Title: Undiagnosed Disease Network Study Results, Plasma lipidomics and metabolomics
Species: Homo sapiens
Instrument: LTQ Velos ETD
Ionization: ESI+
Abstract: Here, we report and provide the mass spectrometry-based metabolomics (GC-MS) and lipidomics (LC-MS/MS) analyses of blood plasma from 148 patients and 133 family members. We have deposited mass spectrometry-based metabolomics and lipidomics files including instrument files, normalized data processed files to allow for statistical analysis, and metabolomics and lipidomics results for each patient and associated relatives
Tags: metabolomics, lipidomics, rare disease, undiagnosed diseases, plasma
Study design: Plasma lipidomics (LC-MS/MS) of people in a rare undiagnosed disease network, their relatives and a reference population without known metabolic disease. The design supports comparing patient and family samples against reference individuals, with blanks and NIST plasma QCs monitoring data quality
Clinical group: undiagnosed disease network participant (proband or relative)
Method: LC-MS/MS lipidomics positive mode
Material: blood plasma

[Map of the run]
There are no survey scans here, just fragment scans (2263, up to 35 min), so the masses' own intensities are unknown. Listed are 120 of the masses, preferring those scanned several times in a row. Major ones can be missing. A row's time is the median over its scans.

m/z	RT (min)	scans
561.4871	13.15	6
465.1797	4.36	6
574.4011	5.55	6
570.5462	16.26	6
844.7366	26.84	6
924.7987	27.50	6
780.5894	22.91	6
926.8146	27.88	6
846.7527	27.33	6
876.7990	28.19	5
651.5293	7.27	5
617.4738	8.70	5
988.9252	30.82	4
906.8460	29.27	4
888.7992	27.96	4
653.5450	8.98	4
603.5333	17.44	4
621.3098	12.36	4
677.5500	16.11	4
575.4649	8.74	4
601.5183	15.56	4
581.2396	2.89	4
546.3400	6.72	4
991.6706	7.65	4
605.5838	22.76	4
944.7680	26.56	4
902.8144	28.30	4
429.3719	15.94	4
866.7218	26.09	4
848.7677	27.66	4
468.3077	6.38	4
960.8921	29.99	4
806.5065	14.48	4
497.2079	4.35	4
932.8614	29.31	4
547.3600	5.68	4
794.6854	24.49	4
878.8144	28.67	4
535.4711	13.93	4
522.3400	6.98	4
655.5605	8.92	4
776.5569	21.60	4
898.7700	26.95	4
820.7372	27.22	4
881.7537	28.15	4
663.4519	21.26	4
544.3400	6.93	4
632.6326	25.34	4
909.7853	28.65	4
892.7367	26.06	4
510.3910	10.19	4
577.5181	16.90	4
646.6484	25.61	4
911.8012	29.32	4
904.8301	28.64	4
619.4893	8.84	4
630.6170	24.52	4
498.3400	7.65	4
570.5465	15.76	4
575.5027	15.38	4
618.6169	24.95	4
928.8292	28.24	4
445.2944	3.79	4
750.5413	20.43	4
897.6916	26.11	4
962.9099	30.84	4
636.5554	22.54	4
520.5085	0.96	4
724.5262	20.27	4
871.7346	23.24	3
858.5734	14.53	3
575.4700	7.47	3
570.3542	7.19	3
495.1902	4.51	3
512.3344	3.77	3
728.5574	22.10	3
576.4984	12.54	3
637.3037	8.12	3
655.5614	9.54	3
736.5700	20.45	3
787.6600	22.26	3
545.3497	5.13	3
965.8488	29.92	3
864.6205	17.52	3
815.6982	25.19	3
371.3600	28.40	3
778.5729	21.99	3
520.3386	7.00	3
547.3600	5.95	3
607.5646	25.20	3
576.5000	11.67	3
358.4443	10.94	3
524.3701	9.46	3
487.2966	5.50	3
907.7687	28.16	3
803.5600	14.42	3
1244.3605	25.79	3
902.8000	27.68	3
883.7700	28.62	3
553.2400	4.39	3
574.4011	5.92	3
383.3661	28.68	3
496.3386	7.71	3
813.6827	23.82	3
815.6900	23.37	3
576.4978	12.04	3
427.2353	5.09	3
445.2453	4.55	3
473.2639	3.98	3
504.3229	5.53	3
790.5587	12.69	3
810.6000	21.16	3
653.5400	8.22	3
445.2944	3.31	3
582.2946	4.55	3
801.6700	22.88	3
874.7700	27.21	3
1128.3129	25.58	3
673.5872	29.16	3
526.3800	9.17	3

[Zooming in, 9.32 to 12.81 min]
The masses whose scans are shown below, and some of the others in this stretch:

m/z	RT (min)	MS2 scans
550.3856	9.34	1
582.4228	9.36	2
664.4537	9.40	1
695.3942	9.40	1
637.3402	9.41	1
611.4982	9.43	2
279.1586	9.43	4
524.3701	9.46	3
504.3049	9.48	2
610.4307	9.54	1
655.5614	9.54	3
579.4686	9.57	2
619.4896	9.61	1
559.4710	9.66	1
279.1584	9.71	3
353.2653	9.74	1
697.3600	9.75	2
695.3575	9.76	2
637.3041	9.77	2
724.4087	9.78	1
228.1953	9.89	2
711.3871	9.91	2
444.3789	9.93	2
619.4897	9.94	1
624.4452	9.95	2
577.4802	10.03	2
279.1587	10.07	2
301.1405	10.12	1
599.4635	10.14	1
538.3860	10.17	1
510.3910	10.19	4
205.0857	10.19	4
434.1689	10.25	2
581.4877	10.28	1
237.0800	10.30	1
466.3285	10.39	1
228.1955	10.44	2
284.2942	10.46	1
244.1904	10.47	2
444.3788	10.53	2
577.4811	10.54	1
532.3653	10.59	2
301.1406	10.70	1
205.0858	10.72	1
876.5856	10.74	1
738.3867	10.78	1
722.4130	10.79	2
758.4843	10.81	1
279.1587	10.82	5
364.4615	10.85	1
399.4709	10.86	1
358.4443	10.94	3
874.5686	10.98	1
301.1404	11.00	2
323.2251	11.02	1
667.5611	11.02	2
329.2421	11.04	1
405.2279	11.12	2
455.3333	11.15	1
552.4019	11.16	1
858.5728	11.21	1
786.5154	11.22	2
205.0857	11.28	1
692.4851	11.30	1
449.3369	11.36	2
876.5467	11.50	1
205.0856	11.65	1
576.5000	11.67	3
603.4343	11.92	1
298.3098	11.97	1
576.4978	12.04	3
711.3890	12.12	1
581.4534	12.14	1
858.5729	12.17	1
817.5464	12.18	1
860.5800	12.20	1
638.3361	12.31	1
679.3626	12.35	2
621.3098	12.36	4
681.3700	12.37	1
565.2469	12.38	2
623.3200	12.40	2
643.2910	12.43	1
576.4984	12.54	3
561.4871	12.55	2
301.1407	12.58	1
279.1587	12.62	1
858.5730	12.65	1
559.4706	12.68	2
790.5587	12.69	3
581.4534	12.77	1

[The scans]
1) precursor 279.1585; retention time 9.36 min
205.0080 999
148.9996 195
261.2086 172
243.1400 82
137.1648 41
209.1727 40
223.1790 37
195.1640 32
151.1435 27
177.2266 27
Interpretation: The ion is C16H23O4+. This scan alone may not settle the call. Some main peaks are unassigned, so the spectrum may be mixed.

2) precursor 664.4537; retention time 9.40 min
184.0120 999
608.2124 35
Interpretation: Tentative composition C34H67NO9P+. This scan alone may not settle the call.

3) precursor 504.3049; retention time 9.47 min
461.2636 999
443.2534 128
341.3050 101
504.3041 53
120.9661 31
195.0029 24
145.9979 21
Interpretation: C23H48NO7P, seen as [M+Na]+: LPE 18:0. Branching and the place of the chain on the backbone are not determined. Belongs to lysophosphatidylethanolamine.
Peak assignments: 145.9979: C2H6NNaO3P+ | 195.0029: C3H9NaO6P+ | 341.3050: C21H41O3+ loss of C2H7NNaO4P | 443.2534: C21H41NaO6P+ loss of C2H7NO | 461.2636: C21H43NaO7P+ loss of C2H5N | 504.3041: C23H48NNaO7P+ precursor

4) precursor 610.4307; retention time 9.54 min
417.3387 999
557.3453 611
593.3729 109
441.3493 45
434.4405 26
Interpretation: The ion is C34H60NO8+. This scan alone may not settle the call.

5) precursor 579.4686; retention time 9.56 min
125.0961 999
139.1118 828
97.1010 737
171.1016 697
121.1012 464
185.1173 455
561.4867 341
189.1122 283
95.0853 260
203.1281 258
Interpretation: Fragments with one fitting formula: 171.1016 C9H15O3+, 139.1118 C9H15O+, 125.0961 C8H13O+, 121.1012 C9H13+, 97.1010 C7H13+, 95.0853 C7H11+. Formula: undetermined. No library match.

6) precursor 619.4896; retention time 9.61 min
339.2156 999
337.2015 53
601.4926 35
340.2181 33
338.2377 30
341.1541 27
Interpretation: Formula candidates: C38H67O6+, score 0.10. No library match.

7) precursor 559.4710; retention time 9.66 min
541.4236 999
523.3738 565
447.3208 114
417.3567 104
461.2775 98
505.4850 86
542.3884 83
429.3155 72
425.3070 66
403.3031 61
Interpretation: Tentative composition C36H63O4+. This scan alone may not settle the call. Some main peaks are unassigned, so the spectrum may be mixed.

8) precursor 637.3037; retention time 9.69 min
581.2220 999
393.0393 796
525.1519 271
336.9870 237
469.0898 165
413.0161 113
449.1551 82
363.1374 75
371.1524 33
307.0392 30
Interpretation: Tentative composition C33H51O8P2+. This scan alone may not settle the call.

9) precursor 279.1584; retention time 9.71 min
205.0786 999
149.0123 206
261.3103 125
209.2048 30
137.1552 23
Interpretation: The ion is C16H23O4+. This scan alone may not settle the call. Some main peaks are unassigned, so the spectrum may be mixed.

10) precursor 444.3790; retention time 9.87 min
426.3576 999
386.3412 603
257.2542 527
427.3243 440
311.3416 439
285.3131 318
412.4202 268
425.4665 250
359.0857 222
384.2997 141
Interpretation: Reads as siloxane background ion. This scan alone may not settle the call.

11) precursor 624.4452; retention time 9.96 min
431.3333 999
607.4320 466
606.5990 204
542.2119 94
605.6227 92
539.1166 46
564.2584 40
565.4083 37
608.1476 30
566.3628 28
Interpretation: The ion is C35H62NO8+. This scan alone may not settle the call.

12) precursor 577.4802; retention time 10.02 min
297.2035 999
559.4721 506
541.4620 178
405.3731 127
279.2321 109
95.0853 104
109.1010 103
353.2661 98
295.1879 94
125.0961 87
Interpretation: C36H65O5+; most likely C36H64O5 as [M+H]+. No structure assigned.
Peak assignments: 95.0853: C7H11+ | 109.1010: C8H13+ | 125.0961: C8H13O+ | 279.2321: C18H31O2+ | 405.3731: C27H49O2+ loss of C9H16O3 | 541.4620: C36H61O3+ loss of 2 H2O | 559.4721: C36H63O4+ loss of H2O

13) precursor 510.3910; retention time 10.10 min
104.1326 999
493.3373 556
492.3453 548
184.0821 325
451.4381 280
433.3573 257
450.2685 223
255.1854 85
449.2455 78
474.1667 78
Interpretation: Tentative composition C26H57NO6P+. Some main peaks are unassigned, so the spectrum may be mixed.

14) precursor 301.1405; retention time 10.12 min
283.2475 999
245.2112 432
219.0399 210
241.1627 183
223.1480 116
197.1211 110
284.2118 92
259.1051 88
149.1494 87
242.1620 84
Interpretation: Tentative composition C16H22NaO4+. This scan alone may not settle the call. Some main peaks are unassigned, so the spectrum may be mixed.

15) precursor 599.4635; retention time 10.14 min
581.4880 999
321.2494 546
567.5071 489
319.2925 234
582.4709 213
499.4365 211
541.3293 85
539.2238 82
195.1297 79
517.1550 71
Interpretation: The ion is C36H64NaO5+. Another ion of the same compound would help confirm this.

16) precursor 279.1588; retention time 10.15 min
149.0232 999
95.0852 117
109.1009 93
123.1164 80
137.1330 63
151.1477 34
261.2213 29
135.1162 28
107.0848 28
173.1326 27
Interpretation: C16H23O4+; most likely C16H22O4 as [M+H]+. No structure assigned. Class: Benzene and substituted derivatives.
Peak assignments: 95.0852: C7H11+ loss of C9H12O4 | 109.1009: C8H13+ loss of C8H10O4 | 123.1164: C9H15+ loss of C7H8O4 | 137.1330: C10H17+ loss of C6H6O4 | 149.0232: C8H5O3+ loss of C8H18O

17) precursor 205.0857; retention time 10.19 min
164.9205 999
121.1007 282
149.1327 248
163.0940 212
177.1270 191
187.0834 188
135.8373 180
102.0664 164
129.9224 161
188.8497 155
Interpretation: Tentative composition C12H13O3+. This scan alone may not settle the call.

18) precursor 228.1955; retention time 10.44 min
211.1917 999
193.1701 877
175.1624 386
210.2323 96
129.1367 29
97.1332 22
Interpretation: Tentative composition C13H26NO2+. This scan alone may not settle the call. Some main peaks are unassigned, so the spectrum may be mixed.

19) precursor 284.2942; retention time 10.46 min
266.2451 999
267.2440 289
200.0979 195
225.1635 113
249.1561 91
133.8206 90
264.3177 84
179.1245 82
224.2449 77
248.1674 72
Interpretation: Tentative composition C18H38NO+.

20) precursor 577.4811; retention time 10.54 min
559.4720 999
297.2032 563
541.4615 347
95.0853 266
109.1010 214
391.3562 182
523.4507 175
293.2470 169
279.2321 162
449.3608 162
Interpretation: C36H65O5+; most likely C36H64O5 as [M+H]+. No structure assigned.
Peak assignments: 95.0853: C7H11+ | 109.1010: C8H13+ | 279.2321: C18H31O2+ | 293.2470: C19H33O2+ | 391.3562: C26H47O2+ loss of C10H18O3 | 449.3608: C28H49O4+ loss of C8H16O | 523.4507: C36H59O2+ loss of 3 H2O | 541.4615: C36H61O3+ loss of 2 H2O | 559.4720: C36H63O4+ loss of H2O

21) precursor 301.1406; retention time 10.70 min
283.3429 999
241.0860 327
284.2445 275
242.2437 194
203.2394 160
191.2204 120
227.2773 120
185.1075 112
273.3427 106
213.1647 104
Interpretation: Tentative composition C16H22NaO4+. Some main peaks are unassigned, so the spectrum may be mixed.

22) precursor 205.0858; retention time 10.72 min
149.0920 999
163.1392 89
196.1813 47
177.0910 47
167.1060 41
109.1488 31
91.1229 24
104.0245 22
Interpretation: Tentative composition C12H13O3+. Some main peaks are unassigned, so the spectrum may be mixed.

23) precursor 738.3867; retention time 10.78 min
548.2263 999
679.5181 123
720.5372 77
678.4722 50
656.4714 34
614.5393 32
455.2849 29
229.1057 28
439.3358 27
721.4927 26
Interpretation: [M+K]+ of C42H57N3O6; best candidate, uncertain: Antioxidant TH-1790, Cc1cc(C(C)(C)C)c(O)c(C)c1Cn1c(=O)n(Cc2c(C)cc(C(C)(C)C)c(O)c2C)c(=O)n(Cc2c(C)cc(C(C)(C)C)c(O)c2C)c1=O. Another ion of the same compound would help confirm this.
Peak assignments: 548.2263: C29H37KN2O6+•

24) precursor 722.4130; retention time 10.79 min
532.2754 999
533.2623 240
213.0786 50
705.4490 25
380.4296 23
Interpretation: Comes out with scan 23, and together they fit one molecule, C42H57N3O6, as [M+K]+ there and [M+Na]+ here. That would make the ion C42H57N3NaO6+.

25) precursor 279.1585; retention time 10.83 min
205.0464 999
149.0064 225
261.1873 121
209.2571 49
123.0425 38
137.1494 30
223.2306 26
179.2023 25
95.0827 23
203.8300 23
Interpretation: The ion is C16H23O4+. This scan alone may not settle the call. Some main peaks are unassigned, so the spectrum may be mixed.

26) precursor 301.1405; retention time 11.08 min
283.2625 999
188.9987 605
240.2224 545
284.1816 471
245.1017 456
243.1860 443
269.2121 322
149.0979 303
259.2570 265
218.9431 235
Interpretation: Tentative composition C16H22NaO4+. This scan alone may not settle the call. Some main peaks are unassigned, so the spectrum may be mixed.

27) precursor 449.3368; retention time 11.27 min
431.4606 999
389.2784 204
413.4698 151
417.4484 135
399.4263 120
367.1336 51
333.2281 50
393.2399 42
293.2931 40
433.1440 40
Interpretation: The ion is C26H45N2O4+. This scan alone may not settle the call. Some main peaks are unassigned, so the spectrum may be mixed.

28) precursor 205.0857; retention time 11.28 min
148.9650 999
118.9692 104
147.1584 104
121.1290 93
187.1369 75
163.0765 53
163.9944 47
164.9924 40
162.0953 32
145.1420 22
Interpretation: The ion is C12H13O3+. This scan alone may not settle the call. Some main peaks are unassigned, so the spectrum may be mixed.

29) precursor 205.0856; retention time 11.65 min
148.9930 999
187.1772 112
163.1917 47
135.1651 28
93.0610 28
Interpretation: The ion is C12H13O3+. This scan alone may not settle the call. Some main peaks are unassigned, so the spectrum may be mixed.

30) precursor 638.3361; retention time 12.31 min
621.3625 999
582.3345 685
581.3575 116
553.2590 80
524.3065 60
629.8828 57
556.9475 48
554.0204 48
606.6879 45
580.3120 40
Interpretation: Tentative composition C33H54NO7P2+. Another ion of the same compound would help confirm this. Some main peaks are unassigned, so the spectrum may be mixed.

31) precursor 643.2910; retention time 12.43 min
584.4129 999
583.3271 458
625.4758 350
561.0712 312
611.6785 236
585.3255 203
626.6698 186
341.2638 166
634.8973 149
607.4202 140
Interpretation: The ion is C33H50NaO7P2+. Another ion of the same compound would help confirm this.

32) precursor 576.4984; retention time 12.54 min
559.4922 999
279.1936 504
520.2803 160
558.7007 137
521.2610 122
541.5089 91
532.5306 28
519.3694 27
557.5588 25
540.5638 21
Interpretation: Tentative composition C36H66NO4+. This scan alone may not settle the call.

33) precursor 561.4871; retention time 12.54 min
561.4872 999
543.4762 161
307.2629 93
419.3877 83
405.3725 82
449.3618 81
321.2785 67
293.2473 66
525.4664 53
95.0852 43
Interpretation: The ion is C36H65O4+. Class: Fatty Acyls.
Peak assignments: 95.0852: C7H11+ | 293.2473: C19H33O2+ | 307.2629: C20H35O2+ | 321.2785: C21H37O2+ | 405.3725: C27H49O2+ loss of C9H16O2 | 419.3877: C28H51O2+ loss of C8H14O2 | 449.3618: C28H49O4+ loss of C8H16 | 525.4664: C36H61O2+ loss of 2 H2O | 543.4762: C36H63O3+ loss of H2O | 561.4872: C36H65O4+ precursor

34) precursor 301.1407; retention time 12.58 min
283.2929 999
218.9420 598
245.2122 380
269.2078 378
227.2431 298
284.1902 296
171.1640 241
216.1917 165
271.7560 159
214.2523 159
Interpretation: Tentative composition C16H22NaO4+. This scan alone may not settle the call. Some main peaks are unassigned, so the spectrum may be mixed.

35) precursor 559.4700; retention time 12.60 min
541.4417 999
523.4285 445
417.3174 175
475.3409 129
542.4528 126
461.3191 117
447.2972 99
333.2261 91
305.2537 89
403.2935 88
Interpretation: Tentative composition C36H63O4+. This scan alone may not settle the call. Some main peaks are unassigned, so the spectrum may be mixed.

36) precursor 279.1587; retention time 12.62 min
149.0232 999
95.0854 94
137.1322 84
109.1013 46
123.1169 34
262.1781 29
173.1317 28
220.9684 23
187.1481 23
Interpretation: [M+H]+ of C16H22O4; a weak lead is Dibutyl phthalate, CCCCOC(=O)c1ccccc1C(=O)OCCCC or something close to it. Class: Benzene and substituted derivatives.
Peak assignments: 95.0854: C7H11+ loss of C9H12O4 | 109.1013: C8H13+ loss of C8H10O4 | 137.1322: C10H17+ loss of C6H6O4 | 149.0232: C8H5O3+ loss of C8H18O

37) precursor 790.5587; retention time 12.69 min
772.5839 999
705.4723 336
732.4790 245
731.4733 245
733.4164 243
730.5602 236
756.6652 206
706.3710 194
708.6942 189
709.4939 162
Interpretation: Tentative composition C42H81NO10P+. This scan alone may not settle the call. Some main peaks are unassigned, so the spectrum may be mixed.

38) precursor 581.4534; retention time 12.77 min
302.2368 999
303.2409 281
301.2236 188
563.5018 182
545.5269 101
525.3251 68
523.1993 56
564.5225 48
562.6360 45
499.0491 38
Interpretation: Tentative composition C36H62NaO4+. Another ion of the same compound would help confirm this.

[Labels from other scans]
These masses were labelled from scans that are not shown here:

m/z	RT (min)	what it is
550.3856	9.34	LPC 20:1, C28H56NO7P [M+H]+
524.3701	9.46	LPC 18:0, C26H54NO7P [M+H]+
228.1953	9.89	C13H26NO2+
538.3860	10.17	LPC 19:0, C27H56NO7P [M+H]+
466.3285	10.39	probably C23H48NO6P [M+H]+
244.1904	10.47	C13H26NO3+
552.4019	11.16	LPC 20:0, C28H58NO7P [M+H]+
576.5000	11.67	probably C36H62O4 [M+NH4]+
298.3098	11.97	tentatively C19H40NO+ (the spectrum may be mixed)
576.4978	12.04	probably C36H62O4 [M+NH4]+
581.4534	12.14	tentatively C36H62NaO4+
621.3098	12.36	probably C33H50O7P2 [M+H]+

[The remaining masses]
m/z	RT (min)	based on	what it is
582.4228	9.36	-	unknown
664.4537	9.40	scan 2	tentatively C34H67NO9P+
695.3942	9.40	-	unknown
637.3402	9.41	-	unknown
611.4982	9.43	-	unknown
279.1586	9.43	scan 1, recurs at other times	probably C16H23O4+ (the spectrum may be mixed) (perhaps background, or a peak's tail)
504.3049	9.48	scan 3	putatively LPE 18:0, C23H48NO7P [M+Na]+
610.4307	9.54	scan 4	probably C34H60NO8+
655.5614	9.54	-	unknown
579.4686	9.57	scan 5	unknown
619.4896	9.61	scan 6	unknown
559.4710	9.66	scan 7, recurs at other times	tentatively C36H63O4+ (the spectrum may be mixed) (perhaps background, or a peak's tail)
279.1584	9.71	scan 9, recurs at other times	probably C16H23O4+ (the spectrum may be mixed) (perhaps background, or a peak's tail)
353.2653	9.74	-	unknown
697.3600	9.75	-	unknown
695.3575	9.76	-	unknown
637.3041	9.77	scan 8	tentatively C33H51O8P2+
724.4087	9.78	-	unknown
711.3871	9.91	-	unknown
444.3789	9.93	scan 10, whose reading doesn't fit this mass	unknown
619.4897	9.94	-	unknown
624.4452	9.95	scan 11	probably C35H62NO8+
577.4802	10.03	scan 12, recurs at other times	probably C36H64O5 [M+H]+ (perhaps background, or a peak's tail)
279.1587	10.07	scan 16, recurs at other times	probably C16H22O4 [M+H]+ (perhaps background, or a peak's tail)
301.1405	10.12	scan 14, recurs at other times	tentatively C16H22NaO4+ (the spectrum may be mixed) (perhaps background, or a peak's tail)
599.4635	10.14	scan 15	probably C36H64NaO5+
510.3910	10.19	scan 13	tentatively C26H57NO6P+ (the spectrum may be mixed)
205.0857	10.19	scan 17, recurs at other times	tentatively C12H13O3+ (perhaps background, or a peak's tail)
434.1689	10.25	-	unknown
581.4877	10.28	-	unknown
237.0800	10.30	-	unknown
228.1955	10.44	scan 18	tentatively C13H26NO2+ (the spectrum may be mixed)
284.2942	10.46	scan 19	tentatively C18H38NO+
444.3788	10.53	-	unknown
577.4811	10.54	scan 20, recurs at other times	probably C36H64O5 [M+H]+ (perhaps background, or a peak's tail)
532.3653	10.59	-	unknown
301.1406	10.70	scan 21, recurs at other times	tentatively C16H22NaO4+ (the spectrum may be mixed) (perhaps background, or a peak's tail)
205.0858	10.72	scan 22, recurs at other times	tentatively C12H13O3+ (the spectrum may be mixed) (perhaps background, or a peak's tail)
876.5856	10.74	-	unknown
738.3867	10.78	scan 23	tentatively Antioxidant TH-1790, C42H57N3O6 [M+K]+, usually a lab contaminant
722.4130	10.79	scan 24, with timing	probably [M+Na]+ of the molecule that gives 738.3867 (tentatively Antioxidant TH-1790), usually a lab contaminant
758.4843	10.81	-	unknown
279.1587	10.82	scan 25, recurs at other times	probably C16H23O4+ (the spectrum may be mixed) (perhaps background, or a peak's tail)
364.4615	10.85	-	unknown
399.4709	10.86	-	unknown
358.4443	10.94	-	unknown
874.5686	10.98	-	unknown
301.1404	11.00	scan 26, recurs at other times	tentatively C16H22NaO4+ (the spectrum may be mixed) (perhaps background, or a peak's tail)
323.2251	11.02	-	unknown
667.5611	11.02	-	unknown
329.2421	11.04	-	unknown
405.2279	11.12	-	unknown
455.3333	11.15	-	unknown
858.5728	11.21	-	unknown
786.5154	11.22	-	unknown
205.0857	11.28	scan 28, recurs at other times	probably C12H13O3+ (the spectrum may be mixed) (perhaps background, or a peak's tail)
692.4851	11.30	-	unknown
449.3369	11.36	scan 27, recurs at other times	probably C26H45N2O4+ (the spectrum may be mixed) (perhaps background, or a peak's tail)
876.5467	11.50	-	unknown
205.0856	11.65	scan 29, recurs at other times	probably C12H13O3+ (the spectrum may be mixed) (perhaps background, or a peak's tail)
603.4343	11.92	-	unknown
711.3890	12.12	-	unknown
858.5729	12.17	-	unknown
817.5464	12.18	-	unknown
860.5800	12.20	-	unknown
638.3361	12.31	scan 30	tentatively C33H54NO7P2+ (the spectrum may be mixed)
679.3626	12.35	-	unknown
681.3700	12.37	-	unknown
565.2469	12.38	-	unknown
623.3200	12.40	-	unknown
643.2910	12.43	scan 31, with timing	probably [M+Na]+ of the molecule that gives 621.3098 (C33H50O7P2)
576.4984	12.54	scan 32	tentatively C36H66NO4+
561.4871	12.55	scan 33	C36H65O4+
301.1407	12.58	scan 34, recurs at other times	tentatively C16H22NaO4+ (the spectrum may be mixed) (perhaps background, or a peak's tail)
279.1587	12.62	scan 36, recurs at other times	tentatively Dibutyl phthalate or an isomer, C16H22O4 [M+H]+, usually a lab contaminant (perhaps background, or a peak's tail)
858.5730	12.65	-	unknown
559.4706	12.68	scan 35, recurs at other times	tentatively C36H63O4+ (the spectrum may be mixed) (perhaps background, or a peak's tail)
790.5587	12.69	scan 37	tentatively C42H81NO10P+ (the spectrum may be mixed)
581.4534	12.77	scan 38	tentatively C36H62NaO4+

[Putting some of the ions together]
- At 10.78 min, 2 masses probably come from one molecule, tentatively Antioxidant TH-1790 (C42H57N3O6), usually a lab contaminant: 738.3867 [M+K]+ and 722.4130 [M+Na]+.
- At 12.36 min, 2 masses probably come from one molecule, C33H50O7P2: 621.3098 [M+H]+ and 643.2910 [M+Na]+.